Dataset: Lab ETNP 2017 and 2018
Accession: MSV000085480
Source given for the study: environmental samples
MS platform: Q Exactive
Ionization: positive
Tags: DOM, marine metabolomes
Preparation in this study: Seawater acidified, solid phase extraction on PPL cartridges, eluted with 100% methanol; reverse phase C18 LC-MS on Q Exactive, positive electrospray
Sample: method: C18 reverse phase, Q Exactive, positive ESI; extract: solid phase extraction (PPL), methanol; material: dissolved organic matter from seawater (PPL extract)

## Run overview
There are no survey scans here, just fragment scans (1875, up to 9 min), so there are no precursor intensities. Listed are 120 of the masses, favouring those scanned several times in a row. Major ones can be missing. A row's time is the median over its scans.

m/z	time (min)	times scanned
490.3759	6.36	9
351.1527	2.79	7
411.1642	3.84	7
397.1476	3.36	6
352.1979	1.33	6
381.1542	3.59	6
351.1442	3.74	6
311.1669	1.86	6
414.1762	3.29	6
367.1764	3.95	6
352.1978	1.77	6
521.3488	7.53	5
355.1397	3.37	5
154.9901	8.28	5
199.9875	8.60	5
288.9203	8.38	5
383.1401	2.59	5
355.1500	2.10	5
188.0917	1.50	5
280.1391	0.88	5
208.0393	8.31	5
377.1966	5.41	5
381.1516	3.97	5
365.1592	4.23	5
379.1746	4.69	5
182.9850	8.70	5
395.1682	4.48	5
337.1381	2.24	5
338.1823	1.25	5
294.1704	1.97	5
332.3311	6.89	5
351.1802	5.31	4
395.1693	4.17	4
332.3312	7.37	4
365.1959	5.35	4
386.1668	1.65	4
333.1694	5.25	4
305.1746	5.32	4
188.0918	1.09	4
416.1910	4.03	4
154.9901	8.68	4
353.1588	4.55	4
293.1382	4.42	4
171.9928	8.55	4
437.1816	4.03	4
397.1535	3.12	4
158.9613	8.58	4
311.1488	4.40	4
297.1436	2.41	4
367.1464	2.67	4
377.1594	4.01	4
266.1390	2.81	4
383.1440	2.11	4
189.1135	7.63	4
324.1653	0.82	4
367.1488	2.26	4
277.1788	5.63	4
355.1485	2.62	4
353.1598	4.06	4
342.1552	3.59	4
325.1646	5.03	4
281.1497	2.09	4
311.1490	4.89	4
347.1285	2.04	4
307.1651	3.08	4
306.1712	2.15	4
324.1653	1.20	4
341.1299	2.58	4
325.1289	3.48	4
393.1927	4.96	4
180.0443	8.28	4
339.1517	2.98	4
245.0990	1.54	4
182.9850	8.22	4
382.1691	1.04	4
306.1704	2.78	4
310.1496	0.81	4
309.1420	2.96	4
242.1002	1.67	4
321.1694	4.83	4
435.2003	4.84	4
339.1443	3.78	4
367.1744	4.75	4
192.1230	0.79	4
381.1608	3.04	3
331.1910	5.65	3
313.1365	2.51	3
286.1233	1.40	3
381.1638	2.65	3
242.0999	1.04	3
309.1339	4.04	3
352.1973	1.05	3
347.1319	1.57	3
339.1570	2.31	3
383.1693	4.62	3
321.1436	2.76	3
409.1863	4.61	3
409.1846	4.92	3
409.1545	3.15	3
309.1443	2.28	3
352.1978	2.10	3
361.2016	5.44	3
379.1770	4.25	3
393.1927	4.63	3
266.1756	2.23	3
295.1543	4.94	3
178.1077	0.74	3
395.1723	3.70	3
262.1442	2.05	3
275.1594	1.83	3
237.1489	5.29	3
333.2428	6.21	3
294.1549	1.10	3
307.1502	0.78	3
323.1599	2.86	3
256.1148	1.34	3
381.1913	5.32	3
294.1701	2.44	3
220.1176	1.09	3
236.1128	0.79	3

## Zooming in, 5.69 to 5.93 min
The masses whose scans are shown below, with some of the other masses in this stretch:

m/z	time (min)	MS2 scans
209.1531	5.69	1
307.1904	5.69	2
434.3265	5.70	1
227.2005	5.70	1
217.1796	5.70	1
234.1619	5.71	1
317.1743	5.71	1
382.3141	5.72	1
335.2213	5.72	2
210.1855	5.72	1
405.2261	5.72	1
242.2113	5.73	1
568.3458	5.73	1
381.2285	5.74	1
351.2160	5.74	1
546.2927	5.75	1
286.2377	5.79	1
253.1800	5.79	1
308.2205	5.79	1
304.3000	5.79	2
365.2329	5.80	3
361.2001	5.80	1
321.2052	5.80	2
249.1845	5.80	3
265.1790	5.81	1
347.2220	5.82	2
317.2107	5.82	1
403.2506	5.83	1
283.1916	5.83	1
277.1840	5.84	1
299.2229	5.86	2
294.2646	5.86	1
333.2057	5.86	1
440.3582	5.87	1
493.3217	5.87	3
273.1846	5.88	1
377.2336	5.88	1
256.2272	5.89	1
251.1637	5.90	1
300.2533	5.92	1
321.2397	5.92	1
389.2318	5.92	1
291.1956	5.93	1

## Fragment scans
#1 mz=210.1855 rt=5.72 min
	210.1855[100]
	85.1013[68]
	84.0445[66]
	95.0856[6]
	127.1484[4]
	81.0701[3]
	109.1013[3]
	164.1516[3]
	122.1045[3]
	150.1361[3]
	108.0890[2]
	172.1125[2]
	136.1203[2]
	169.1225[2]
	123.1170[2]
Likely formula C13H23NO ([M+H]+, ion C13H24NO+). Estimated probability 0.92.
Peak assignments: 210.1855 C13H24NO+ (precursor); 127.1484 C9H19+ (loss of C4H5NO); 109.1013 C8H13+ (loss of C5H11NO); 95.0856 C7H11+ (loss of C6H13NO); 85.1013 C6H13+ (loss of C7H11NO); 84.0445 C4H6NO+ (loss of C9H18); 81.0701 C6H9+ (loss of C7H15NO)

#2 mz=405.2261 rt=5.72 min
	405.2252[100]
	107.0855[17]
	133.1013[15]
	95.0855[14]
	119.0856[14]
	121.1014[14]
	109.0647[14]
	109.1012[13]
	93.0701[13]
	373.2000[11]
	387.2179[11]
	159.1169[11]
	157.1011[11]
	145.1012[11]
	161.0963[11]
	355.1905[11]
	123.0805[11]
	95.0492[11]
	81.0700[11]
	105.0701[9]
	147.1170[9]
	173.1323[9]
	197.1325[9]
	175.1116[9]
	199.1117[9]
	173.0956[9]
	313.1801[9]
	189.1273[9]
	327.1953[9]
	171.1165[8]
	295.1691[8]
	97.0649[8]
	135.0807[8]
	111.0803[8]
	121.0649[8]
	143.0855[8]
Likely formula C23H32O6 ([M+H]+, ion C23H33O6+). Estimated probability 0.85.
Peak assignments: 405.2252 C23H33O6+ (precursor); 387.2179 C23H31O5+ (loss of H2O); 373.2000 C22H29O5+ (loss of CH4O); 355.1905 C22H27O4+; 327.1953 C21H27O3+ (loss of C2H6O3); 313.1801 C20H25O3+ (loss of C3H8O3); 295.1691 C20H23O2+; 199.1117 C14H15O+; 197.1325 C15H17+; 189.1273 C13H17O+; 175.1116 C12H15O+; 173.1323 C13H17+; 173.0956 C12H13O+; 171.1165 C13H15+; 161.0963 C11H13O+; 159.1169 C12H15+; 157.1011 C12H13+; 147.1170 C11H15+; 145.1012 C11H13+; 143.0855 C11H11+; 135.0807 C9H11O+; 133.1013 C10H13+; 123.0805 C8H11O+; 121.1014 C9H13+; 121.0649 C8H9O+; 119.0856 C9H11+; 111.0803 C7H11O+; 109.1012 C8H13+; 109.0647 C7H9O+; 107.0855 C8H11+; 105.0701 C8H9+; 97.0649 C6H9O+; 95.0855 C7H11+; 95.0492 C6H7O+; 93.0701 C7H9+; 81.0700 C6H9+

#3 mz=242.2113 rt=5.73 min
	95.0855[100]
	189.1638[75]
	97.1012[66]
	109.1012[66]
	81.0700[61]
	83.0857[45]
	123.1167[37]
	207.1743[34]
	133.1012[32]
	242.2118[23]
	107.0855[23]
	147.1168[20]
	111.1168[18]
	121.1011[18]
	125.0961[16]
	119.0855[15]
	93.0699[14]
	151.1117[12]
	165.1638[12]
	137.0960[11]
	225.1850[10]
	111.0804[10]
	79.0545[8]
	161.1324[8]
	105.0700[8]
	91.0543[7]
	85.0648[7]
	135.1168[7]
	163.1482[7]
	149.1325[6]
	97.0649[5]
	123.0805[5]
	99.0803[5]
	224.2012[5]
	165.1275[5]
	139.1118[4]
The ion is C14H28NO2+. Estimated probability 1.00.
Peak assignments: 242.2118 C14H28NO2+ (precursor); 225.1850 C14H25O2+ (loss of NH3); 224.2012 C14H26NO+ (loss of H2O); 207.1743 C14H23O+ (loss of H2O + NH3); 189.1638 C14H21+ (loss of 2 H2O + NH3); 165.1638 C12H21+ (loss of C2H7NO2); 165.1275 C11H17O+; 163.1482 C12H19+; 161.1324 C12H17+; 149.1325 C11H17+; 147.1168 C11H15+; 139.1118 C9H15O+ (loss of C5H13NO); 133.1012 C10H13+; 125.0961 C8H13O+ (loss of C6H15NO); 123.1167 C9H15+ (loss of C5H13NO2); 123.0805 C8H11O+; 121.1011 C9H13+; 119.0855 C9H11+; 111.1168 C8H15+ (loss of C6H13NO2); 111.0804 C7H11O+ (loss of C7H17NO); 109.1012 C8H13+ (loss of C6H15NO2); 107.0855 C8H11+; 105.0700 C8H9+; 99.0803 C6H11O+ (loss of C8H17NO); 97.1012 C7H13+ (loss of C7H15NO2); 97.0649 C6H9O+ (loss of C8H19NO); 95.0855 C7H11+ (loss of C7H17NO2); 93.0699 C7H9+; 91.0543 C7H7+; 85.0648 C5H9O+ (loss of C9H19NO); 83.0857 C6H11+ (loss of C8H17NO2); 81.0700 C6H9+ (loss of C8H19NO2); 79.0545 C6H7+

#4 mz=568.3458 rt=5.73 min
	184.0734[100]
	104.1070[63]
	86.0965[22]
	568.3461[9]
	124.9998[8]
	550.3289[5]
Low-mass fragments fit 104.1070 C5H14NO+, 86.0965 C5H12N+. Ranked ion formulas (unconfirmed): C28H51NNaO9+ 0.20; C34H50NO4S+ 0.15. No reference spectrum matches.

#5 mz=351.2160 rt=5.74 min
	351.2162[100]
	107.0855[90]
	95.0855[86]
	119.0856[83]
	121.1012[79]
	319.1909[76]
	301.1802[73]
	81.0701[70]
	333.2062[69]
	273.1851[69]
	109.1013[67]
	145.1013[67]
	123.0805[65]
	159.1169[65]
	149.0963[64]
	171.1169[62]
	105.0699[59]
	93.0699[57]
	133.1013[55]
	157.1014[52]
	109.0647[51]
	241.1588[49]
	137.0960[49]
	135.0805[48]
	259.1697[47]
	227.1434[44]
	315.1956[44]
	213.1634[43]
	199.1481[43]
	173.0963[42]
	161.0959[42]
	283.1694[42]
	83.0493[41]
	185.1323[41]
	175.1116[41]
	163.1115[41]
The ion is C20H31O5+. Estimated probability 1.00.
Peak assignments: 351.2162 C20H31O5+ (precursor); 333.2062 C20H29O4+ (loss of H2O); 319.1909 C19H27O4+ (loss of CH4O); 315.1956 C20H27O3+ (loss of 2 H2O); 301.1802 C19H25O3+; 283.1694 C19H23O2+; 273.1851 C18H25O2+ (loss of C2H6O3); 259.1697 C17H23O2+ (loss of C3H8O3); 241.1588 C17H21O+; 213.1634 C16H21+ (loss of C4H10O5); 199.1481 C15H19+ (loss of C5H12O5); 185.1323 C14H17+ (loss of C6H14O5); 175.1116 C12H15O+ (loss of C8H16O4); 173.0963 C12H13O+ (loss of C8H18O4); 171.1169 C13H15+ (loss of C7H16O5); 163.1115 C11H15O+ (loss of C9H16O4); 161.0959 C11H13O+ (loss of C9H18O4); 159.1169 C12H15+ (loss of C8H16O5); 157.1014 C12H13+ (loss of C8H18O5); 149.0963 C10H13O+; 145.1013 C11H13+; 137.0960 C9H13O+; 135.0805 C9H11O+; 133.1013 C10H13+; 123.0805 C8H11O+; 121.1012 C9H13+; 119.0856 C9H11+; 109.1013 C8H13+; 109.0647 C7H9O+; 107.0855 C8H11+; 105.0699 C8H9+; 95.0855 C7H11+; 93.0699 C7H9+; 83.0493 C5H7O+; 81.0701 C6H9+

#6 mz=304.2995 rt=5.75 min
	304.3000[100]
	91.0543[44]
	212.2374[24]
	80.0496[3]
Benzododecinium, CCCCCCCCCCCC[N+](C)(C)Cc1ccccc1 or a close isomer (C21H38N, [M]+). Estimated probability 0.97. Likely class: Benzene and substituted derivatives.
Peak assignments: 304.3000 C21H38N+ (precursor); 212.2374 C14H30N+ (loss of C7H8); 91.0543 C7H7+; 80.0496 C5H6N+

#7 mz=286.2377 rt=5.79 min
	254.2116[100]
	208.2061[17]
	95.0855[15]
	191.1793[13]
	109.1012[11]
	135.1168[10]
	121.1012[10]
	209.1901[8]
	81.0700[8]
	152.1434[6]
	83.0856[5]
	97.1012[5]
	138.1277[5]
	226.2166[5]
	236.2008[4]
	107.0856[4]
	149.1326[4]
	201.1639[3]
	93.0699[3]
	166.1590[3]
Likely formula C16H31NO3 ([M+H]+, ion C16H32NO3+). Estimated probability 0.99.
Peak assignments: 254.2116 C15H28NO2+ (loss of CH4O); 236.2008 C15H26NO+; 226.2166 C14H28NO+ (loss of C2H4O2); 209.1901 C14H25O+ (loss of C2H7NO2); 208.2061 C14H26N+ (loss of C2H6O3); 191.1793 C14H23+; 152.1434 C10H18N+ (loss of C6H14O3); 138.1277 C9H16N+ (loss of C7H16O3); 135.1168 C10H15+; 121.1012 C9H13+; 109.1012 C8H13+ (loss of C8H19NO3); 107.0856 C8H11+; 97.1012 C7H13+ (loss of C9H19NO3); 95.0855 C7H11+ (loss of C9H21NO3); 83.0856 C6H11+; 81.0700 C6H9+

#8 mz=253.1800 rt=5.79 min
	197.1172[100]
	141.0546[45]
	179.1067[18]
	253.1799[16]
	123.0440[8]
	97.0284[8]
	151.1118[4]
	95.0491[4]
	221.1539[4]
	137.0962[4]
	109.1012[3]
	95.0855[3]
Likely formula C15H24O3 ([M+H]+, ion C15H25O3+). Estimated probability 0.95.
Peak assignments: 253.1799 C15H25O3+ (precursor); 197.1172 C11H17O3+ (loss of C4H8); 179.1067 C11H15O2+ (loss of C4H10O); 151.1118 C10H15O+ (loss of C5H10O2); 141.0546 C7H9O3+ (loss of C8H16); 123.0440 C7H7O2+ (loss of C8H18O); 97.0284 C5H5O2+ (loss of C10H20O); 95.0491 C6H7O+ (loss of C9H18O2)

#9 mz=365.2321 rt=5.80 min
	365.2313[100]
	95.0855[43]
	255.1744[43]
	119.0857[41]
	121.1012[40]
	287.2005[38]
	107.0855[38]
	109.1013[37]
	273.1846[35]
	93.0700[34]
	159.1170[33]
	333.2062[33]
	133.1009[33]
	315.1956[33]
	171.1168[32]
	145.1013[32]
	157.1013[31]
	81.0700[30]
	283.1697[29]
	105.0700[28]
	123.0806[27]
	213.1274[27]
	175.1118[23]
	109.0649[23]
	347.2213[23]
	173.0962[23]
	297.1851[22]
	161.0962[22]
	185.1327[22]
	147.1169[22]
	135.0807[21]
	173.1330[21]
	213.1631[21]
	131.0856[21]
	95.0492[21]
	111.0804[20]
The ion is C21H33O5+. Estimated probability 1.00.
Peak assignments: 365.2313 C21H33O5+ (precursor); 347.2213 C21H31O4+ (loss of H2O); 333.2062 C20H29O4+ (loss of CH4O); 315.1956 C20H27O3+; 297.1851 C20H25O2+; 287.2005 C19H27O2+ (loss of C2H6O3); 283.1697 C19H23O2+; 273.1846 C18H25O2+ (loss of C3H8O3); 255.1744 C18H23O+; 213.1631 C16H21+ (loss of C5H12O5); 185.1327 C14H17+ (loss of C7H16O5); 175.1118 C12H15O+ (loss of C9H18O4); 173.1330 C13H17+ (loss of C8H16O5); 173.0962 C12H13O+ (loss of C9H20O4); 171.1168 C13H15+ (loss of C8H18O5); 161.0962 C11H13O+; 159.1170 C12H15+; 157.1013 C12H13+; 147.1169 C11H15+; 145.1013 C11H13+; 135.0807 C9H11O+; 133.1009 C10H13+; 131.0856 C10H11+; 123.0806 C8H11O+; 121.1012 C9H13+; 119.0857 C9H11+; 111.0804 C7H11O+; 109.1013 C8H13+; 109.0649 C7H9O+; 107.0855 C8H11+; 105.0700 C8H9+; 95.0855 C7H11+; 95.0492 C6H7O+; 93.0700 C7H9+; 81.0700 C6H9+

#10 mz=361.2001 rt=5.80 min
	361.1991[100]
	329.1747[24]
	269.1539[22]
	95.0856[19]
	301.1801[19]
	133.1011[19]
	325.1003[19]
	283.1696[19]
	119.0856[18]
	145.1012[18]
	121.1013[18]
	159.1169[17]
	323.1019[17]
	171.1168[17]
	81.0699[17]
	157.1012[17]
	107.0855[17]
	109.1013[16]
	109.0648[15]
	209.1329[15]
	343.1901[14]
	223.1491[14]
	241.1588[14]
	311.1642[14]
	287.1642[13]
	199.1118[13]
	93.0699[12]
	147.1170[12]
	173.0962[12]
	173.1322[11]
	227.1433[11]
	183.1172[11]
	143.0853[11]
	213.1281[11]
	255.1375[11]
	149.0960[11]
The ion is C21H29O5+. Estimated probability 1.00.
Peak assignments: 361.1991 C21H29O5+ (precursor); 343.1901 C21H27O4+ (loss of H2O); 329.1747 C20H25O4+ (loss of CH4O); 311.1642 C20H23O3+; 301.1801 C19H25O3+ (loss of C2H4O2); 287.1642 C18H23O3+ (loss of C3H6O2); 283.1696 C19H23O2+ (loss of C2H6O3); 269.1539 C18H21O2+ (loss of C3H8O3); 255.1375 C17H19O2+ (loss of C4H10O3); 241.1588 C17H21O+ (loss of C4H8O4); 227.1433 C16H19O+ (loss of C5H10O4); 223.1491 C17H19+ (loss of C4H10O5); 213.1281 C15H17O+ (loss of C6H12O4); 209.1329 C16H17+ (loss of C5H12O5); 199.1118 C14H15O+ (loss of C7H14O4); 183.1172 C14H15+ (loss of C7H14O5); 173.1322 C13H17+ (loss of C8H12O5); 173.0962 C12H13O+ (loss of C9H16O4); 171.1168 C13H15+ (loss of C8H14O5); 159.1169 C12H15+; 157.1012 C12H13+; 149.0960 C10H13O+; 147.1170 C11H15+; 145.1012 C11H13+; 143.0853 C11H11+; 133.1011 C10H13+; 121.1013 C9H13+; 119.0856 C9H11+; 109.1013 C8H13+; 109.0648 C7H9O+; 107.0855 C8H11+; 95.0856 C7H11+; 93.0699 C7H9+; 81.0699 C6H9+

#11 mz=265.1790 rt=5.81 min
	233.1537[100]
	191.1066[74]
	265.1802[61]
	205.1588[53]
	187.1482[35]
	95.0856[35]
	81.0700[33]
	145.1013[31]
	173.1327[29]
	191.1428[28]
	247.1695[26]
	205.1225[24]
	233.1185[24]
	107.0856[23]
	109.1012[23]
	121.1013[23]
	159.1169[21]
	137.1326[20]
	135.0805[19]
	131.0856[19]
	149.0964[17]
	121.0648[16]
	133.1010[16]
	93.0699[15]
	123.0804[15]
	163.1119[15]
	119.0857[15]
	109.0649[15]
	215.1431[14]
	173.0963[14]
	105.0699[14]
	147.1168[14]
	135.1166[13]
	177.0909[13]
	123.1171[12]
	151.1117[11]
Likely formula C16H24O3 ([M+H]+, ion C16H25O3+). Estimated probability 0.87.
Peak assignments: 265.1802 C16H25O3+ (precursor); 247.1695 C16H23O2+ (loss of H2O); 233.1537 C15H21O2+ (loss of CH4O); 215.1431 C15H19O+; 205.1588 C14H21O+ (loss of C2H4O2); 205.1225 C13H17O2+ (loss of C3H8O); 191.1428 C13H19O+ (loss of C3H6O2); 191.1066 C12H15O2+ (loss of C4H10O); 187.1482 C14H19+ (loss of C2H6O3); 177.0909 C11H13O2+ (loss of C5H12O); 173.1327 C13H17+ (loss of C3H8O3); 163.1119 C11H15O+ (loss of C5H10O2); 159.1169 C12H15+ (loss of C4H10O3); 151.1117 C10H15O+ (loss of C6H10O2); 149.0964 C10H13O+ (loss of C6H12O2); 147.1168 C11H15+ (loss of C5H10O3); 145.1013 C11H13+ (loss of C5H12O3); 137.1326 C10H17+ (loss of C6H8O3); 135.1166 C10H15+ (loss of C6H10O3); 135.0805 C9H11O+ (loss of C7H14O2); 133.1010 C10H13+ (loss of C6H12O3); 131.0856 C10H11+ (loss of C6H14O3); 123.1171 C9H15+ (loss of C7H10O3); 123.0804 C8H11O+ (loss of C8H14O2); 121.1013 C9H13+ (loss of C7H12O3); 121.0648 C8H9O+ (loss of C8H16O2); 119.0857 C9H11+ (loss of C7H14O3); 109.1012 C8H13+ (loss of C8H12O3); 109.0649 C7H9O+ (loss of C9H16O2); 107.0856 C8H11+ (loss of C8H14O3); 105.0699 C8H9+ (loss of C8H16O3); 95.0856 C7H11+ (loss of C9H14O3); 93.0699 C7H9+ (loss of C9H16O3); 81.0700 C6H9+ (loss of C10H16O3)

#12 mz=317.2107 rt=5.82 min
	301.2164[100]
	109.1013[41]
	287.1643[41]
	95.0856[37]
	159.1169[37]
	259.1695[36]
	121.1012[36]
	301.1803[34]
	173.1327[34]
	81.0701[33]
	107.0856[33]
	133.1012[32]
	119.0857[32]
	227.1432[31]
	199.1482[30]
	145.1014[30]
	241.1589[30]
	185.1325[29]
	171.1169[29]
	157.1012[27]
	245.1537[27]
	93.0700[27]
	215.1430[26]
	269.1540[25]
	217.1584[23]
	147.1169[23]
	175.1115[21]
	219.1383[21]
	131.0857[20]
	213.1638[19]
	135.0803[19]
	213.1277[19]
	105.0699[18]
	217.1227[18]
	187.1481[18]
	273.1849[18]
The ion is C20H29O3+. Estimated probability 0.98.
Peak assignments: 301.1803 C19H25O3+ (loss of CH4); 287.1643 C18H23O3+ (loss of C2H6); 273.1849 C18H25O2+ (loss of C2H4O); 269.1540 C18H21O2+; 259.1695 C17H23O2+ (loss of C3H6O); 245.1537 C16H21O2+ (loss of C4H8O); 241.1589 C17H21O+ (loss of C3H8O2); 227.1432 C16H19O+ (loss of C4H10O2); 219.1383 C14H19O2+ (loss of C6H10O); 217.1584 C15H21O+ (loss of C5H8O2); 217.1227 C14H17O2+ (loss of C6H12O); 215.1430 C15H19O+ (loss of C5H10O2); 213.1638 C16H21+ (loss of C4H8O3); 213.1277 C15H17O+ (loss of C5H12O2); 199.1482 C15H19+ (loss of C5H10O3); 187.1481 C14H19+ (loss of C6H10O3); 185.1325 C14H17+ (loss of C6H12O3); 175.1115 C12H15O+ (loss of C8H14O2); 173.1327 C13H17+ (loss of C7H12O3); 171.1169 C13H15+ (loss of C7H14O3); 159.1169 C12H15+ (loss of C8H14O3); 157.1012 C12H13+ (loss of C8H16O3); 147.1169 C11H15+ (loss of C9H14O3); 145.1014 C11H13+ (loss of C9H16O3); 135.0803 C9H11O+ (loss of C11H18O2); 133.1012 C10H13+ (loss of C10H16O3); 131.0857 C10H11+ (loss of C10H18O3); 121.1012 C9H13+ (loss of C11H16O3); 119.0857 C9H11+ (loss of C11H18O3); 109.1013 C8H13+; 107.0856 C8H11+; 105.0699 C8H9+; 95.0856 C7H11+; 93.0700 C7H9+; 81.0701 C6H9+

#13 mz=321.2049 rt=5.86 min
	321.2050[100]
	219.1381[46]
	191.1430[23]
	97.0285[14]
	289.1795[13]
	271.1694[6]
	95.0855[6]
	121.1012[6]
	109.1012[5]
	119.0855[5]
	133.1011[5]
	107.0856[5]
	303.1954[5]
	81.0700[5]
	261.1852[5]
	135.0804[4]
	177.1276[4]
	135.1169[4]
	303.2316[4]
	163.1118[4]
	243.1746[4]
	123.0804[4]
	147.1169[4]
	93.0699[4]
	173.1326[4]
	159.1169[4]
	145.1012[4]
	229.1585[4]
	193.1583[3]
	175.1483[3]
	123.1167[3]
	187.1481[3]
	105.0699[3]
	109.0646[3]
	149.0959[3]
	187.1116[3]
The ion is C19H29O4+. Estimated probability 1.00.
Peak assignments: 321.2050 C19H29O4+ (precursor); 303.1954 C19H27O3+ (loss of H2O); 289.1795 C18H25O3+ (loss of CH4O); 271.1694 C18H23O2+; 261.1852 C17H25O2+ (loss of C2H4O2); 243.1746 C17H23O+ (loss of C2H6O3); 229.1585 C16H21O+ (loss of C3H8O3); 219.1381 C14H19O2+ (loss of C5H10O2); 193.1583 C13H21O+ (loss of C6H8O3); 191.1430 C13H19O+ (loss of C6H10O3); 187.1481 C14H19+ (loss of C5H10O4); 187.1116 C13H15O+ (loss of C6H14O3); 177.1276 C12H17O+ (loss of C7H12O3); 175.1483 C13H19+ (loss of C6H10O4); 173.1326 C13H17+ (loss of C6H12O4); 163.1118 C11H15O+ (loss of C8H14O3); 159.1169 C12H15+ (loss of C7H14O4); 149.0959 C10H13O+ (loss of C9H16O3); 147.1169 C11H15+ (loss of C8H14O4); 145.1012 C11H13+ (loss of C8H16O4); 135.1169 C10H15+ (loss of C9H14O4); 135.0804 C9H11O+ (loss of C10H18O3); 133.1011 C10H13+ (loss of C9H16O4); 123.1167 C9H15+ (loss of C10H14O4); 123.0804 C8H11O+ (loss of C11H18O3); 121.1012 C9H13+; 119.0855 C9H11+; 109.1012 C8H13+; 109.0646 C7H9O+; 107.0856 C8H11+; 105.0699 C8H9+; 97.0285 C5H5O2+; 95.0855 C7H11+; 93.0699 C7H9+; 81.0700 C6H9+

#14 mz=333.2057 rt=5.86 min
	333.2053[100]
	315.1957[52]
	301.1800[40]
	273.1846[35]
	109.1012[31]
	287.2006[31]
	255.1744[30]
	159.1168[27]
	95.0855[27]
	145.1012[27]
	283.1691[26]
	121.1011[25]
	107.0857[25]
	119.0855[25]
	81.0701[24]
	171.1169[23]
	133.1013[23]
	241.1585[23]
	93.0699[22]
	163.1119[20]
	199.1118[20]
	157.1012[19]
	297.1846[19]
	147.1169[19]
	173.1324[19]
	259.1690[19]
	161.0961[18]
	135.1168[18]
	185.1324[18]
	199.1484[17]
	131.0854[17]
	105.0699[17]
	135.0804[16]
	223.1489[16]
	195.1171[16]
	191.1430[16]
The ion is C20H29O4+. Estimated probability 1.00.
Peak assignments: 333.2053 C20H29O4+ (precursor); 315.1957 C20H27O3+ (loss of H2O); 301.1800 C19H25O3+ (loss of CH4O); 297.1846 C20H25O2+ (loss of 2 H2O); 287.2006 C19H27O2+ (loss of CH2O2); 283.1691 C19H23O2+; 273.1846 C18H25O2+ (loss of C2H4O2); 259.1690 C17H23O2+ (loss of C3H6O2); 255.1744 C18H23O+ (loss of C2H6O3); 241.1585 C17H21O+ (loss of C3H8O3); 223.1489 C17H19+; 199.1484 C15H19+ (loss of C5H10O4); 199.1118 C14H15O+ (loss of C6H14O3); 191.1430 C13H19O+ (loss of C7H10O3); 185.1324 C14H17+ (loss of C6H12O4); 173.1324 C13H17+ (loss of C7H12O4); 171.1169 C13H15+ (loss of C7H14O4); 163.1119 C11H15O+ (loss of C9H14O3); 161.0961 C11H13O+ (loss of C9H16O3); 159.1168 C12H15+ (loss of C8H14O4); 157.1012 C12H13+ (loss of C8H16O4); 147.1169 C11H15+ (loss of C9H14O4); 145.1012 C11H13+ (loss of C9H16O4); 135.1168 C10H15+ (loss of C10H14O4); 135.0804 C9H11O+ (loss of C11H18O3); 133.1013 C10H13+; 131.0854 C10H11+; 121.1011 C9H13+; 119.0855 C9H11+; 109.1012 C8H13+; 107.0857 C8H11+; 105.0699 C8H9+; 95.0855 C7H11+; 93.0699 C7H9+; 81.0701 C6H9+

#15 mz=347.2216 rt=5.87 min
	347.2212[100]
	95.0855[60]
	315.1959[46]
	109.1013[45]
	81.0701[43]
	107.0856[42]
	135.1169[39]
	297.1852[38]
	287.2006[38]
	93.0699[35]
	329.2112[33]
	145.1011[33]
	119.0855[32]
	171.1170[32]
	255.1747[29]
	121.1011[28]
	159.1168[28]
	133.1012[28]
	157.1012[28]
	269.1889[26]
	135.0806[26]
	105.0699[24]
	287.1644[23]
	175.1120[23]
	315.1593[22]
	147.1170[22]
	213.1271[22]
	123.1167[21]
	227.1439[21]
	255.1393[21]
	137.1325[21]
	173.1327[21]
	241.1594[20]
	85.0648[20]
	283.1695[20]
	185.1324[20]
The ion is C21H31O4+. Estimated probability 1.00.
Peak assignments: 347.2212 C21H31O4+ (precursor); 329.2112 C21H29O3+ (loss of H2O); 315.1959 C20H27O3+ (loss of CH4O); 297.1852 C20H25O2+; 287.2006 C19H27O2+ (loss of C2H4O2); 287.1644 C18H23O3+ (loss of C3H8O); 283.1695 C19H23O2+; 269.1889 C19H25O+ (loss of C2H6O3); 255.1747 C18H23O+ (loss of C3H8O3); 241.1594 C17H21O+ (loss of C4H10O3); 227.1439 C16H19O+ (loss of C5H12O3); 213.1271 C15H17O+ (loss of C6H14O3); 185.1324 C14H17+ (loss of C7H14O4); 175.1120 C12H15O+ (loss of C9H16O3); 173.1327 C13H17+ (loss of C8H14O4); 171.1170 C13H15+ (loss of C8H16O4); 159.1168 C12H15+ (loss of C9H16O4); 157.1012 C12H13+ (loss of C9H18O4); 147.1170 C11H15+; 145.1011 C11H13+; 137.1325 C10H17+; 135.1169 C10H15+; 135.0806 C9H11O+; 133.1012 C10H13+; 123.1167 C9H15+; 121.1011 C9H13+; 119.0855 C9H11+; 109.1013 C8H13+; 107.0856 C8H11+; 105.0699 C8H9+; 95.0855 C7H11+; 93.0699 C7H9+; 85.0648 C5H9O+; 81.0701 C6H9+

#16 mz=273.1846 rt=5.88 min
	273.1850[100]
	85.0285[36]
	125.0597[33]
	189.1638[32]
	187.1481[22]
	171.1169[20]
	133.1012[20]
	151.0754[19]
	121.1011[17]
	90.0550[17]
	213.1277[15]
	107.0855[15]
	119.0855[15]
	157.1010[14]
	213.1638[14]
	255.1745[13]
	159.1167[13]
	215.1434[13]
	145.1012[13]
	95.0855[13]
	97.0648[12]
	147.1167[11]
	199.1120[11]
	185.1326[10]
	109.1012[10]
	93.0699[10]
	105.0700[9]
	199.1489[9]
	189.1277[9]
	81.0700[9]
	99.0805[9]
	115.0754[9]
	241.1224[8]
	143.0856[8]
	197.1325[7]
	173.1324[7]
The ion is C18H25O2+. Estimated probability 0.99.
Peak assignments: 273.1850 C18H25O2+ (precursor); 255.1745 C18H23O+ (loss of H2O); 215.1434 C15H19O+ (loss of C3H6O); 213.1638 C16H21+ (loss of C2H4O2); 213.1277 C15H17O+ (loss of C3H8O); 199.1489 C15H19+ (loss of C3H6O2); 199.1120 C14H15O+ (loss of C4H10O); 197.1325 C15H17+ (loss of C3H8O2); 189.1638 C14H21+ (loss of C4H4O2); 189.1277 C13H17O+ (loss of C5H8O); 187.1481 C14H19+ (loss of C4H6O2); 185.1326 C14H17+ (loss of C4H8O2); 173.1324 C13H17+ (loss of C5H8O2); 171.1169 C13H15+ (loss of C5H10O2); 159.1167 C12H15+ (loss of C6H10O2); 157.1010 C12H13+ (loss of C6H12O2); 151.0754 C9H11O2+ (loss of C9H14); 147.1167 C11H15+ (loss of C7H10O2); 145.1012 C11H13+ (loss of C7H12O2); 143.0856 C11H11+ (loss of C7H14O2); 133.1012 C10H13+ (loss of C8H12O2); 125.0597 C7H9O2+ (loss of C11H16); 121.1011 C9H13+ (loss of C9H12O2); 119.0855 C9H11+ (loss of C9H14O2); 115.0754 C6H11O2+ (loss of C12H14); 109.1012 C8H13+ (loss of C10H12O2); 107.0855 C8H11+ (loss of C10H14O2); 105.0700 C8H9+ (loss of C10H16O2); 99.0805 C6H11O+ (loss of C12H14O); 97.0648 C6H9O+ (loss of C12H16O); 95.0855 C7H11+ (loss of C11H14O2); 93.0699 C7H9+ (loss of C11H16O2); 85.0285 C4H5O2+ (loss of C14H20); 81.0700 C6H9+ (loss of C12H16O2)

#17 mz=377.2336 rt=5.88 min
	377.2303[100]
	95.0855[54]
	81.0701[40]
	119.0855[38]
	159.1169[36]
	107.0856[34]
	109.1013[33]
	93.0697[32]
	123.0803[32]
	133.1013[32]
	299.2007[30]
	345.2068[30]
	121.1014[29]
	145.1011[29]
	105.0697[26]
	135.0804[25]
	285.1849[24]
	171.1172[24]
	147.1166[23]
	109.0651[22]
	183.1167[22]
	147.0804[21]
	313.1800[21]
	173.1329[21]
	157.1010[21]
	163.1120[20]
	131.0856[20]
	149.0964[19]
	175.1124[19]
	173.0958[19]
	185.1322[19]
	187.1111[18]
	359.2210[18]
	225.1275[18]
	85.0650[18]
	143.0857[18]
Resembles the [M+H]+ spectrum of 5-[5-(acetyloxymethyl)-1,2,4a-trimethyl-7-oxo-3,4,8,8a-tetrahydro-2H-naphthalen-1-yl]-3-methylpentanoic acid (CC(=O)OCC1=CC(=O)CC2C1(C)CCC(C)C2(C)CCC(C)CC(=O)O, m/z 379.2479); the precursor differs by -H2. Likely C22H32O5, observed as [M+H]+. Most simply two fewer hydrogens (one more ring or double bond), position undetermined. The link is tentative.
Peak assignments: 377.2303 C22H33O5+ (precursor); 299.2007 C20H27O2+ (loss of C2H6O3); 187.1111 C13H15O+ (loss of C9H18O4); 185.1322 C14H17+ (loss of C8H16O5); 183.1167 C14H15+ (loss of C8H18O5); 175.1124 C12H15O+; 173.1329 C13H17+; 173.0958 C12H13O+; 171.1172 C13H15+; 163.1120 C11H15O+; 159.1169 C12H15+; 157.1010 C12H13+; 149.0964 C10H13O+; 147.1166 C11H15+; 147.0804 C10H11O+; 145.1011 C11H13+; 143.0857 C11H11+; 135.0804 C9H11O+; 133.1013 C10H13+; 131.0856 C10H11+; 123.0803 C8H11O+; 121.1014 C9H13+; 119.0855 C9H11+; 109.1013 C8H13+; 109.0651 C7H9O+; 107.0856 C8H11+; 105.0697 C8H9+; 95.0855 C7H11+; 93.0697 C7H9+; 81.0701 C6H9+

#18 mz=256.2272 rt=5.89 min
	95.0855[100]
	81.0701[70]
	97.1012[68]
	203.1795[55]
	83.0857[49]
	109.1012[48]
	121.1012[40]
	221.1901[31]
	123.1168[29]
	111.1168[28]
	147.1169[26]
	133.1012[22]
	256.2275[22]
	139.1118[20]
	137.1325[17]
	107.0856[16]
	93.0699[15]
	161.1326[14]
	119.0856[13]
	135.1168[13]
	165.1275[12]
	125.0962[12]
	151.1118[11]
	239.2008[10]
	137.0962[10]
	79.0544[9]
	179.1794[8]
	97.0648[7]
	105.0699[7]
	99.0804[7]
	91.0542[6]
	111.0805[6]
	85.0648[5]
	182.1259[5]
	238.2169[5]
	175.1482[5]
The ion is C15H30NO2+. Estimated probability 0.99.
Peak assignments: 256.2275 C15H30NO2+ (precursor); 239.2008 C15H27O2+ (loss of NH3); 238.2169 C15H28NO+ (loss of H2O); 221.1901 C15H25O+ (loss of H2O + NH3); 203.1795 C15H23+ (loss of 2 H2O + NH3); 179.1794 C13H23+ (loss of C2H7NO2); 175.1482 C13H19+; 161.1326 C12H17+; 139.1118 C9H15O+ (loss of C6H15NO); 137.1325 C10H17+ (loss of C5H13NO2); 137.0962 C9H13O+; 135.1168 C10H15+; 133.1012 C10H13+; 125.0962 C8H13O+ (loss of C7H17NO); 123.1168 C9H15+ (loss of C6H15NO2); 121.1012 C9H13+; 119.0856 C9H11+; 111.1168 C8H15+ (loss of C7H15NO2); 111.0805 C7H11O+ (loss of C8H19NO); 109.1012 C8H13+ (loss of C7H17NO2); 107.0856 C8H11+; 105.0699 C8H9+; 99.0804 C6H11O+ (loss of C9H19NO); 97.1012 C7H13+ (loss of C8H17NO2); 97.0648 C6H9O+ (loss of C9H21NO); 95.0855 C7H11+ (loss of C8H19NO2); 93.0699 C7H9+; 91.0542 C7H7+; 85.0648 C5H9O+ (loss of C10H21NO); 83.0857 C6H11+ (loss of C9H19NO2); 81.0701 C6H9+ (loss of C9H21NO2); 79.0544 C6H7+

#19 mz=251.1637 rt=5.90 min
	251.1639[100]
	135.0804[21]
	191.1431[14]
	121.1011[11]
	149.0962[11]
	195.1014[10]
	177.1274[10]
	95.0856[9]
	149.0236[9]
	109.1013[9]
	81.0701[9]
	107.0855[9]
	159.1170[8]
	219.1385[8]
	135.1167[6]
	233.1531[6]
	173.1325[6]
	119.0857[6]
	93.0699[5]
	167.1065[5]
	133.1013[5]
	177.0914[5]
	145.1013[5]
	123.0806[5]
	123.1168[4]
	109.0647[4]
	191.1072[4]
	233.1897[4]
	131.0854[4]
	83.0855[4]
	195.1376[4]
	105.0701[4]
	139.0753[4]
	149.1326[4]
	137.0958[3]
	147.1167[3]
The ion is C15H23O3+. Estimated probability 1.00.
Peak assignments: 251.1639 C15H23O3+ (precursor); 233.1531 C15H21O2+ (loss of H2O); 219.1385 C14H19O2+ (loss of CH4O); 195.1376 C12H19O2+ (loss of C3H4O); 195.1014 C11H15O3+ (loss of C4H8); 191.1431 C13H19O+ (loss of C2H4O2); 191.1072 C12H15O2+ (loss of C3H8O); 177.1274 C12H17O+ (loss of C3H6O2); 177.0914 C11H13O2+ (loss of C4H10O); 173.1325 C13H17+ (loss of C2H6O3); 167.1065 C10H15O2+ (loss of C5H8O); 159.1170 C12H15+ (loss of C3H8O3); 149.1326 C11H17+ (loss of C4H6O3); 149.0962 C10H13O+ (loss of C5H10O2); 147.1167 C11H15+ (loss of C4H8O3); 145.1013 C11H13+ (loss of C4H10O3); 139.0753 C8H11O2+ (loss of C7H12O); 137.0958 C9H13O+ (loss of C6H10O2); 135.1167 C10H15+ (loss of C5H8O3); 135.0804 C9H11O+ (loss of C6H12O2); 133.1013 C10H13+ (loss of C5H10O3); 131.0854 C10H11+ (loss of C5H12O3); 123.1168 C9H15+ (loss of C6H8O3); 123.0806 C8H11O+ (loss of C7H12O2); 121.1011 C9H13+ (loss of C6H10O3); 119.0857 C9H11+ (loss of C6H12O3); 109.1013 C8H13+ (loss of C7H10O3); 109.0647 C7H9O+ (loss of C8H14O2); 107.0855 C8H11+ (loss of C7H12O3); 105.0701 C8H9+ (loss of C7H14O3); 95.0856 C7H11+ (loss of C8H12O3); 93.0699 C7H9+ (loss of C8H14O3); 83.0855 C6H11+ (loss of C9H12O3); 81.0701 C6H9+ (loss of C9H14O3)

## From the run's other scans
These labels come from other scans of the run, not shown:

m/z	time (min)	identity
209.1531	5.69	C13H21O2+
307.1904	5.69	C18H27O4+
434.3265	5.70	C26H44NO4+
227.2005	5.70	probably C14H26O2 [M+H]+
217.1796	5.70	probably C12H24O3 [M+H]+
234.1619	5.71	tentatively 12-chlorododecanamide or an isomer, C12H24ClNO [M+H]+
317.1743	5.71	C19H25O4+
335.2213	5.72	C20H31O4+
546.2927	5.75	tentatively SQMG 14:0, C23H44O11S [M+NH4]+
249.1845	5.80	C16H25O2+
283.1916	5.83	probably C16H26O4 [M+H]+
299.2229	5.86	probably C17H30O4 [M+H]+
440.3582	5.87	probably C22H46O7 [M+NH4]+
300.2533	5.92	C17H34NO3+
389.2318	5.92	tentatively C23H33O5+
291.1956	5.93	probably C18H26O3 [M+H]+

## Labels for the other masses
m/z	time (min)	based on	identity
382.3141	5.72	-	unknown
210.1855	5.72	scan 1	probably C13H23NO [M+H]+
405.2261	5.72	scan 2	probably C23H32O6 [M+H]+
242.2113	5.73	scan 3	C14H28NO2+
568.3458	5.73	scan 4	unknown
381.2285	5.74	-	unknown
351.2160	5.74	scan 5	C20H31O5+
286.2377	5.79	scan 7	probably C16H31NO3 [M+H]+
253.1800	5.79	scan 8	probably C15H24O3 [M+H]+
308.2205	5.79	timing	probably [M+Na]+ of the molecule that gives 286.2377 (C16H31NO3)
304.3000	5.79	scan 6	Benzododecinium or an isomer, C21H38N [M]+, usually a lab contaminant
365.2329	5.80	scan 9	C21H33O5+
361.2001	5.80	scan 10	C21H29O5+
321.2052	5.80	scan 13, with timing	C19H29O4+, though it may just be [M+Na]+ of the molecule that gives 299.2229 (C17H30O4)
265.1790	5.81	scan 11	probably C16H24O3 [M+H]+
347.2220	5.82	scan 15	C21H31O4+
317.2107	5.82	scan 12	C20H29O3+
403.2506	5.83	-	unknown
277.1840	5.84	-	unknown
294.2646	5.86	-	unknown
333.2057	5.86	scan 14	C20H29O4+
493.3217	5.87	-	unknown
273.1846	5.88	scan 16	C18H25O2+
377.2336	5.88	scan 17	probably C22H32O5 [M+H]+
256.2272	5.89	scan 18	C15H30NO2+
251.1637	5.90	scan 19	C15H23O3+
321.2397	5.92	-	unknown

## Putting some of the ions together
- At 5.79 min, 2 masses probably come from one molecule, C16H31NO3: 286.2377 [M+H]+ and 308.2205 [M+Na]+.